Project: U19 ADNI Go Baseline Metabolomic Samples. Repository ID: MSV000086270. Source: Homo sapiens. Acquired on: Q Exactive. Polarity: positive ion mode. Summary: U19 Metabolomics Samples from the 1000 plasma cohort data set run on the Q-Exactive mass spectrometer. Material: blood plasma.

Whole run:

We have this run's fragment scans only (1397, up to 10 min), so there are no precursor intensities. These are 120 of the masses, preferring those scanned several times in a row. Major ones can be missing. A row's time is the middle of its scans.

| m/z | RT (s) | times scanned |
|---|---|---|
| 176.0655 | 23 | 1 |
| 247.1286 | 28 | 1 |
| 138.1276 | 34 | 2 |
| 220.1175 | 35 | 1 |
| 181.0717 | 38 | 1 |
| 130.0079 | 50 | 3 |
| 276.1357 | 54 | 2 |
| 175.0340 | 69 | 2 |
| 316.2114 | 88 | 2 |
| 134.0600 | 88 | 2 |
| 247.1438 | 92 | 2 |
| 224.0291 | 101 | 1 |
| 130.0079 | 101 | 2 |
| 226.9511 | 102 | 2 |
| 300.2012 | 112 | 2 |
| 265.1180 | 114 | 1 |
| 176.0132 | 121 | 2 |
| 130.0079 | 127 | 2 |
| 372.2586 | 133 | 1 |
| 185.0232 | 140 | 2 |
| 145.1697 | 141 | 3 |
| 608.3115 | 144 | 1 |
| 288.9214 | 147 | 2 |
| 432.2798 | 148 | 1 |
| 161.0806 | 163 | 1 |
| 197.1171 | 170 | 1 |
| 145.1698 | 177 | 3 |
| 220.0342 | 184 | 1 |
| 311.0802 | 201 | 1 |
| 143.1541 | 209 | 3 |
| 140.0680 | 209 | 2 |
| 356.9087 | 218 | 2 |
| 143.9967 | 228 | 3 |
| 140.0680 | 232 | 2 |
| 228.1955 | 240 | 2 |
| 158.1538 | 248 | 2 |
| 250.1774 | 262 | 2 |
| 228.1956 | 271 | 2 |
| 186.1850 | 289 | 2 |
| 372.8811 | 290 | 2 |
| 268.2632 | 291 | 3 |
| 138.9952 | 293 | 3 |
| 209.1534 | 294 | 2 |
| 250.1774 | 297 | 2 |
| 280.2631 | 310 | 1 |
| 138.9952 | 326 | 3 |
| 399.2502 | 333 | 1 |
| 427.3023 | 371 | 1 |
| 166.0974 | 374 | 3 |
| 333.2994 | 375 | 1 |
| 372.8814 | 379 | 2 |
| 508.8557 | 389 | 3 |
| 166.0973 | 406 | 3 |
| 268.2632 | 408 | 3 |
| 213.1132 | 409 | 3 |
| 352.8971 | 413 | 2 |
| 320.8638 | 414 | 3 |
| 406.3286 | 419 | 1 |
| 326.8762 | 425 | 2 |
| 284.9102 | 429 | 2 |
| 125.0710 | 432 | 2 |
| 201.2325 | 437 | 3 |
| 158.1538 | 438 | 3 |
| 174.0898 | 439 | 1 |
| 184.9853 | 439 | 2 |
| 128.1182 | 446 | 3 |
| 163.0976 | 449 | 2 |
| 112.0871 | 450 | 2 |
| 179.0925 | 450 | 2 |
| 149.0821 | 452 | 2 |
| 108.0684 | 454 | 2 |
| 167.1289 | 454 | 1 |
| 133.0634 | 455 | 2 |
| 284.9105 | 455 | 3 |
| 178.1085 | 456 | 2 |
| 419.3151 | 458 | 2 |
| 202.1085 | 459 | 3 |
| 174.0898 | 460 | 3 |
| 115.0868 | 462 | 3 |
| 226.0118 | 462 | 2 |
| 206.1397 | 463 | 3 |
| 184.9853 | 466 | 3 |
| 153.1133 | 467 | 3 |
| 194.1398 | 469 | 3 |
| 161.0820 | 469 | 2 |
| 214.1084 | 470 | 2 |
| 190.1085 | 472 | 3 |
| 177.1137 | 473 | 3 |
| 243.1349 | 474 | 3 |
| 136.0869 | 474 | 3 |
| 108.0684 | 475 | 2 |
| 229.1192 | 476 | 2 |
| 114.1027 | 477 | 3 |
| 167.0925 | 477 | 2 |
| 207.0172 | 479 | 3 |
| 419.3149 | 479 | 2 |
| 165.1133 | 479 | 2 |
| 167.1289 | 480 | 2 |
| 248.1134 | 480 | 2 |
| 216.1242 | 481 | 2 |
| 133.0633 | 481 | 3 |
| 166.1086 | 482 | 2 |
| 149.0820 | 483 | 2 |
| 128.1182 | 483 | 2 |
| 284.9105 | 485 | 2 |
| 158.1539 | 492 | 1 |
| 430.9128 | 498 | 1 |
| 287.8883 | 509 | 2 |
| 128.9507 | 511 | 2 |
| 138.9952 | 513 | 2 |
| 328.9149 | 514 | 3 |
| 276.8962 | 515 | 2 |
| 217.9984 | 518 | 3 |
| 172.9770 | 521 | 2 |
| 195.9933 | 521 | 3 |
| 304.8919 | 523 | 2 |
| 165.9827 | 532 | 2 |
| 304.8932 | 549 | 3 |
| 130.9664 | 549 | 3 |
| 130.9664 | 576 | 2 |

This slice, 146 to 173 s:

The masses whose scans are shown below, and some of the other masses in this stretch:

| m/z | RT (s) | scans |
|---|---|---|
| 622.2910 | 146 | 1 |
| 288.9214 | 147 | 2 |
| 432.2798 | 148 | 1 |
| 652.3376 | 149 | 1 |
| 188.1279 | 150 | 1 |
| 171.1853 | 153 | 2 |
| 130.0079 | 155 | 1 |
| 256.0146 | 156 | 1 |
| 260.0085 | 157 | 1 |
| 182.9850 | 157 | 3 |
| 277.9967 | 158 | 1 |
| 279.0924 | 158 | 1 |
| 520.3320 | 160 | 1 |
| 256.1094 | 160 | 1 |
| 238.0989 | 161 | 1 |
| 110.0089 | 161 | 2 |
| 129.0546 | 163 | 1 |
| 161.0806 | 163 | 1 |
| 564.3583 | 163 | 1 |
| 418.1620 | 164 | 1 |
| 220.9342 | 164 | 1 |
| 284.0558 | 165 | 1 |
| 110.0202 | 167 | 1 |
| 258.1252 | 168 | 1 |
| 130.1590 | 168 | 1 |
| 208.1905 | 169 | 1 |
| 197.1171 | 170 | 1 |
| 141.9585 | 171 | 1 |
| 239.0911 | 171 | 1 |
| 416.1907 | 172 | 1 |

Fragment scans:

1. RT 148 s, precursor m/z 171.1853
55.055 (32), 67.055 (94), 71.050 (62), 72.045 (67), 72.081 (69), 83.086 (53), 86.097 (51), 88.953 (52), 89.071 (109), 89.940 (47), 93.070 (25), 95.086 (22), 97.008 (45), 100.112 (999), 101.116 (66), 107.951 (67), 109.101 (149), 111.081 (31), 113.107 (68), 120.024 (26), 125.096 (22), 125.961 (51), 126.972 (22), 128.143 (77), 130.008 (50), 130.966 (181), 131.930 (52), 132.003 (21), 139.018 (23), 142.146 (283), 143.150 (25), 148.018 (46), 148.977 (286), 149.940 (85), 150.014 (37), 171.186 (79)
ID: Ion C10H23N2+, likely [M+H]+ of C10H22N2; structure open. Estimated probability 0.86.
Structure candidates for C10H22N2 [M+H]+, most likely first:
- N,N,N',N'-tetraethylethene-1,2-diamine, CCN(C=CN(CC)CC)CC: 0.17
- other: 0.83
Peak formulas, by exact mass:
- 67.055: C5H7+
- 72.081: C4H10N+
- 83.086: C6H11+
- 86.097: C5H12N+
- 100.112: C6H14N+
- 113.107: C6H13N2+
- 128.143: C8H18N+
- 171.186: precursor

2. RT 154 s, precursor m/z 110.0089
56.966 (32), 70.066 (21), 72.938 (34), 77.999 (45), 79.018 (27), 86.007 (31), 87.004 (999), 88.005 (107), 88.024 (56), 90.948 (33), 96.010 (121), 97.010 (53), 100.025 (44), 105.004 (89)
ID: Reads as magnesium adduct ion (MgC3H4NO2+). Estimated probability 0.94.

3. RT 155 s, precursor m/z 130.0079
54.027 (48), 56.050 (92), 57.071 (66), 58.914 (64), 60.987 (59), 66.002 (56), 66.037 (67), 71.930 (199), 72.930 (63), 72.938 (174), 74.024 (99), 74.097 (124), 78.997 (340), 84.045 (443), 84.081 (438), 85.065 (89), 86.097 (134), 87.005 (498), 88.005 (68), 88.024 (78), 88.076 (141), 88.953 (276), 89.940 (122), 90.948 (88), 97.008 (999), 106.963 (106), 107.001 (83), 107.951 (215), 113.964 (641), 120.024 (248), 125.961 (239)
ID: No confident match or formula.

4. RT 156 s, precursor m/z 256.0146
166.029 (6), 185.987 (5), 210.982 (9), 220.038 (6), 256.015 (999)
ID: [M+H]+ of C9H7Cl2N5, probably lamotrigine, Nc1nnc(-c2cccc(Cl)c2Cl)c(N)n1. Estimated probability 0.83.
Structure candidates for C9H7Cl2N5 [M+H]+, most likely first:
- lamotrigine, Nc1nnc(-c2cccc(Cl)c2Cl)c(N)n1: 0.83
- 6-(2,4-dichlorophenyl)-1,2,4-triazine-3,5-diamine, Nc1nnc(-c2ccc(Cl)cc2Cl)c(N)n1: 0.08
- 6-(2,6-dichlorophenyl)-1,2,4-triazine-3,5-diamine, Nc1nnc(-c2c(Cl)cccc2Cl)c(N)n1: 0.05
- other: 0.04
Peak formulas, by exact mass:
- 166.029: C8H7ClN2+•
- 220.038: C9H7ClN5+
- 256.015: precursor

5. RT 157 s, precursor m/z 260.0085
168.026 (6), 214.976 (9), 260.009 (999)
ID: Likely inorganic or metal-containing ion. This scan alone may not settle the call. Estimated probability 0.78.

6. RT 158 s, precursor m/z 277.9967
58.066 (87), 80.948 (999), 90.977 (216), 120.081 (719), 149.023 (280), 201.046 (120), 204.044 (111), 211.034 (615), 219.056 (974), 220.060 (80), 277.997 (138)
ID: Elutes with scan 4, and together they fit one molecule, C9H7Cl2N5, as [M+H]+ there and [M+Na]+ here. So this ion is probably C9H7Cl2N5Na+.

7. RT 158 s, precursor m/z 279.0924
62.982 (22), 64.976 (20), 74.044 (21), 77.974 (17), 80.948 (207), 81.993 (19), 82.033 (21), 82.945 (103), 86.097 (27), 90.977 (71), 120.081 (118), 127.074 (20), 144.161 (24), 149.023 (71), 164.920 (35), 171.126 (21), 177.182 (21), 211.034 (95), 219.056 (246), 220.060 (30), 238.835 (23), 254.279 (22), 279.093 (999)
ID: Low-mass fragments fit 120.081 C8H10N+, 86.097 C5H12N+.

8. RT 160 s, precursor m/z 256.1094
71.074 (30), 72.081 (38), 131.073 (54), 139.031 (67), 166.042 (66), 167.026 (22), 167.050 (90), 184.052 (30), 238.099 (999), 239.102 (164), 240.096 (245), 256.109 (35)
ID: [M+H]+ of C13H18ClNO2. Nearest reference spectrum Radafaxine, CC1NC(C)(C)COC1(O)c1cccc(Cl)c1; the fit is partial, so an isomer is as likely. Alternative with the same formula: hydroxybupropion (CC(NC(C)(C)CO)C(=O)c1cccc(Cl)c1).
Peak formulas, by exact mass:
- 72.081: C4H10N+
- 139.031: C8H8Cl+
- 166.042: C9H9ClN+
- 167.026: C9H8ClO+
- 184.052: C9H11ClNO+
- 238.099: C13H17ClNO+
- 256.109: precursor

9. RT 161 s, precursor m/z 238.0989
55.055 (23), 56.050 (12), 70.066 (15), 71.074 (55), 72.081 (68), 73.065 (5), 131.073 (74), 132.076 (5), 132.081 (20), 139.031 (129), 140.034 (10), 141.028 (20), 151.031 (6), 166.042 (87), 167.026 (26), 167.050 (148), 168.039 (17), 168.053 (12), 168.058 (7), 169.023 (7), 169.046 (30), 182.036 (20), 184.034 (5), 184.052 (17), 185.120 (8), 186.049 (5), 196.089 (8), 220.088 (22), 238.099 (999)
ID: Appears at about the same time as scan 8, and the two masses fit one molecule, C13H18ClNO2, as [M+H]+ there and [M+H-H2O]+ here. So this ion is probably C13H17ClNO+.
Peak formulas, by exact mass:
- 55.055: C4H7+
- 56.050: C3H6N+
- 70.066: C4H8N+
- 72.081: C4H10N+
- 131.073: C9H9N+•
- 132.081: C9H10N+
- 139.031: C8H8Cl+
- 151.031: C9H8Cl+
- 166.042: C9H9ClN+
- 167.026: C9H8ClO+
- 167.050: C9H10ClN+•
- 168.058: C9H11ClN+
- 182.036: C9H9ClNO+
- 184.052: C9H11ClNO+
- 196.089: C11H15ClN+
- 220.088: C13H15ClN+
- 238.099: precursor

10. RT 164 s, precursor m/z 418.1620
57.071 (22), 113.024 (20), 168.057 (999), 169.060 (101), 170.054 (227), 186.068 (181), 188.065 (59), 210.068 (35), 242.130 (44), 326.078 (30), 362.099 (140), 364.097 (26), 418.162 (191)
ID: [M+H]+ of C19H28ClNO7; probably CC(NC(C)(C)C)C(OC1OC(C(=O)O)C(O)C(O)C1O)c1cccc(Cl)c1 or a near isomer. Estimated probability 0.74.
Peak formulas, by exact mass:
- 168.057: C9H11ClN+
- 186.068: C9H13ClNO+
- 242.130: C13H21ClNO+
- 362.099: C15H21ClNO7+
- 418.162: precursor

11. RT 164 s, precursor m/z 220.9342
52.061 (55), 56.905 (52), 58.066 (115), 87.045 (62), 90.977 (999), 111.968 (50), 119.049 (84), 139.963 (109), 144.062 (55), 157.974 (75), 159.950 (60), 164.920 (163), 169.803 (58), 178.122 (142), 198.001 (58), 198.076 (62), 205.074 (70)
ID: Likely inorganic or metal-containing ion. Estimated probability 0.80.

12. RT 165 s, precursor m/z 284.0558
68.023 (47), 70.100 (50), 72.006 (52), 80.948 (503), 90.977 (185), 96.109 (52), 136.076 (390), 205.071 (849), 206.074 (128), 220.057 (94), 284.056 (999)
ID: Tentatively Cc1c(OCC(F)(F)F)ccnc1CS(C)(=O)=O (C10H12F3NO3S, [M+H]+). Estimated probability 0.51. Class: Pyridines and derivatives. This scan alone may not settle the call.
Structure candidates for C10H12F3NO3S [M+H]+, most likely first:
- Cc1c(OCC(F)(F)F)ccnc1CS(C)(=O)=O: 0.51
- Cc1c(OCC(F)(F)F)ccnc1CS(=O)CO: 0.07
- other: 0.42
Peak formulas, by exact mass:
- 136.076: C8H10NO+
- 205.071: C9H10F3NO+•
- 220.057: C9H9F3NO2+
- 284.056: precursor

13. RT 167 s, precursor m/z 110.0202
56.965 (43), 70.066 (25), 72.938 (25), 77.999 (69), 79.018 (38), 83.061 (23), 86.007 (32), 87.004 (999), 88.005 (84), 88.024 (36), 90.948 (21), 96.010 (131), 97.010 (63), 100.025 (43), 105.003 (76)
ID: Likely inorganic or metal-containing ion. Estimated probability 0.91.

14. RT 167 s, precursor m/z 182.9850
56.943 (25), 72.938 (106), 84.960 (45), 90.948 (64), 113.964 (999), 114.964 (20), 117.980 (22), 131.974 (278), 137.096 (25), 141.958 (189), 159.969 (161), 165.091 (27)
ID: Likely inorganic or metal-containing ion. Estimated probability 0.80.

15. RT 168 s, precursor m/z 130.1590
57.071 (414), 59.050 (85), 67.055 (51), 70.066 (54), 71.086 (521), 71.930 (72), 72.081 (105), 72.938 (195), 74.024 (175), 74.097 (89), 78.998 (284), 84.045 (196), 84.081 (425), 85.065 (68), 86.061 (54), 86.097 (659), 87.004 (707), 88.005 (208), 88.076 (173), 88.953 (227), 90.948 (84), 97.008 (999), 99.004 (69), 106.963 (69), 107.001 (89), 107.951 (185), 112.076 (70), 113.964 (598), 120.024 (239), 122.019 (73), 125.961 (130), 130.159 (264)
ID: Composition C8H20N+; not identified further. Some main peaks are unassigned, so the spectrum may be mixed.

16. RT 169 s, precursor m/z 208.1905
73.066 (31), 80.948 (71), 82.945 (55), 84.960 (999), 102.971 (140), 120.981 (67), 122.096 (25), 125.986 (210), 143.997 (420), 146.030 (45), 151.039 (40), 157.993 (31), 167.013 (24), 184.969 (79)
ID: Tentative composition C10H26NO3+. This ion alone may not settle the call. Some main peaks are unassigned, so the spectrum may be mixed.

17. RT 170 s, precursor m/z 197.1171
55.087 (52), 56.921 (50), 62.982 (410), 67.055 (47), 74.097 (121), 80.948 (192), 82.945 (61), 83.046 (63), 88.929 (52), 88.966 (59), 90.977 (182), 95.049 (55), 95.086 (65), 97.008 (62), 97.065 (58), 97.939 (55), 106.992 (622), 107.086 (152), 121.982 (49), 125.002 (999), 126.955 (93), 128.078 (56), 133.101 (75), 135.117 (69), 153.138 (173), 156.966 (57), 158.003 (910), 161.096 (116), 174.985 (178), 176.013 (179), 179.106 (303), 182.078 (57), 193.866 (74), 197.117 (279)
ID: Composition C11H17O3+; not identified further. Some main peaks are unassigned, so the spectrum may be mixed.

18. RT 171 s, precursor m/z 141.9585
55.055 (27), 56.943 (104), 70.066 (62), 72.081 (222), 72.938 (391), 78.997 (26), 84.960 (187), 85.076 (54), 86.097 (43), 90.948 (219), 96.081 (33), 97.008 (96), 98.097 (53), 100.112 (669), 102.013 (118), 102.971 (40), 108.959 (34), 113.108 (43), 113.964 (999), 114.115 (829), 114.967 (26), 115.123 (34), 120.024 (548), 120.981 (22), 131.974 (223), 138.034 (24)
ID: Likely inorganic or metal-containing ion. Estimated probability 0.80.

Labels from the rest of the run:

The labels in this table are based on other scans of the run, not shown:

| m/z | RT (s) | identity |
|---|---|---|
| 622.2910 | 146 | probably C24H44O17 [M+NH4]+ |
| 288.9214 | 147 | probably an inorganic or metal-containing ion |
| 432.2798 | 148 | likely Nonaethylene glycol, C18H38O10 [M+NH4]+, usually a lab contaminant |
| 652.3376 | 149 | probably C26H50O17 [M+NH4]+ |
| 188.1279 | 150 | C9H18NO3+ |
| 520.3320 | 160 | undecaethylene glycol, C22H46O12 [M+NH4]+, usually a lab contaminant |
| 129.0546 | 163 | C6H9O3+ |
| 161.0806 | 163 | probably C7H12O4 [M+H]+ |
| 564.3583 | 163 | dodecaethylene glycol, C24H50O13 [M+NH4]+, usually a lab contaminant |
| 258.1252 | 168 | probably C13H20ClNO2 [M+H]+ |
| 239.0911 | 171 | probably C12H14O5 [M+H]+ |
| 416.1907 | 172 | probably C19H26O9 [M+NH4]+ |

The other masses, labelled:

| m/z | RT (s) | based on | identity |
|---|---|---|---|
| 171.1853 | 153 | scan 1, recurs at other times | probably C10H22N2 [M+H]+ (perhaps background, or a peak's tail) |
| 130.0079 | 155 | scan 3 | unlabelled |
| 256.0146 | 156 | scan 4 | likely lamotrigine, C9H7Cl2N5 [M+H]+ |
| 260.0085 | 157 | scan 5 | probably an inorganic or metal-containing ion |
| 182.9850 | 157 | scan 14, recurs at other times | probably an inorganic or metal-containing ion (perhaps background, or a peak's tail) |
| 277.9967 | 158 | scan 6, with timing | probably [M+Na]+ of the molecule that gives 256.0146 (likely lamotrigine) |
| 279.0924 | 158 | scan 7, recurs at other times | unlabelled (perhaps background, or a peak's tail) |
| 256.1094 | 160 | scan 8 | tentatively Radafaxine or an isomer, C13H18ClNO2 [M+H]+ |
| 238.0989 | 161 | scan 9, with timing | probably [M+H-H2O]+ of the molecule that gives 256.1094 (tentatively Radafaxine or an isomer) |
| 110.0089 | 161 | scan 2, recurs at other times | probably a magnesium adduct ion (perhaps background, or a peak's tail) |
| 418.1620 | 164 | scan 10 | likely CC(NC(C)(C)C)C(OC1OC(C(=O)O)C(O)C(O)C1O)c1cccc(Cl)c1 or an isomer, C19H28ClNO7 [M+H]+ |
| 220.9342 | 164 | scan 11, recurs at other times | probably an inorganic or metal-containing ion (perhaps background, or a peak's tail) |
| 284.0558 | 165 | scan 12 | tentatively Cc1c(OCC(F)(F)F)ccnc1CS(C)(=O)=O, C10H12F3NO3S [M+H]+ |
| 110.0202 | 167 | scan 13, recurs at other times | probably an inorganic or metal-containing ion (perhaps background, or a peak's tail) |
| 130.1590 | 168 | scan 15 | probably C8H20N+ (the spectrum may be mixed) |
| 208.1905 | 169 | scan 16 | tentatively C10H26NO3+ (the spectrum may be mixed) |
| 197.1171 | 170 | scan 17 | probably C11H17O3+ (the spectrum may be mixed) |
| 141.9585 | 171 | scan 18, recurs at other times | probably an inorganic or metal-containing ion (perhaps background, or a peak's tail) |

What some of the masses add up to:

- At 156 s, 2 masses probably come from one molecule, likely lamotrigine (C9H7Cl2N5): 256.0146 [M+H]+ and 277.9967 [M+Na]+.
- At 160 s, 2 masses probably come from one molecule, tentatively Radafaxine or an isomer (C13H18ClNO2): 256.1094 [M+H]+ and 238.0989 [M+H-H2O]+.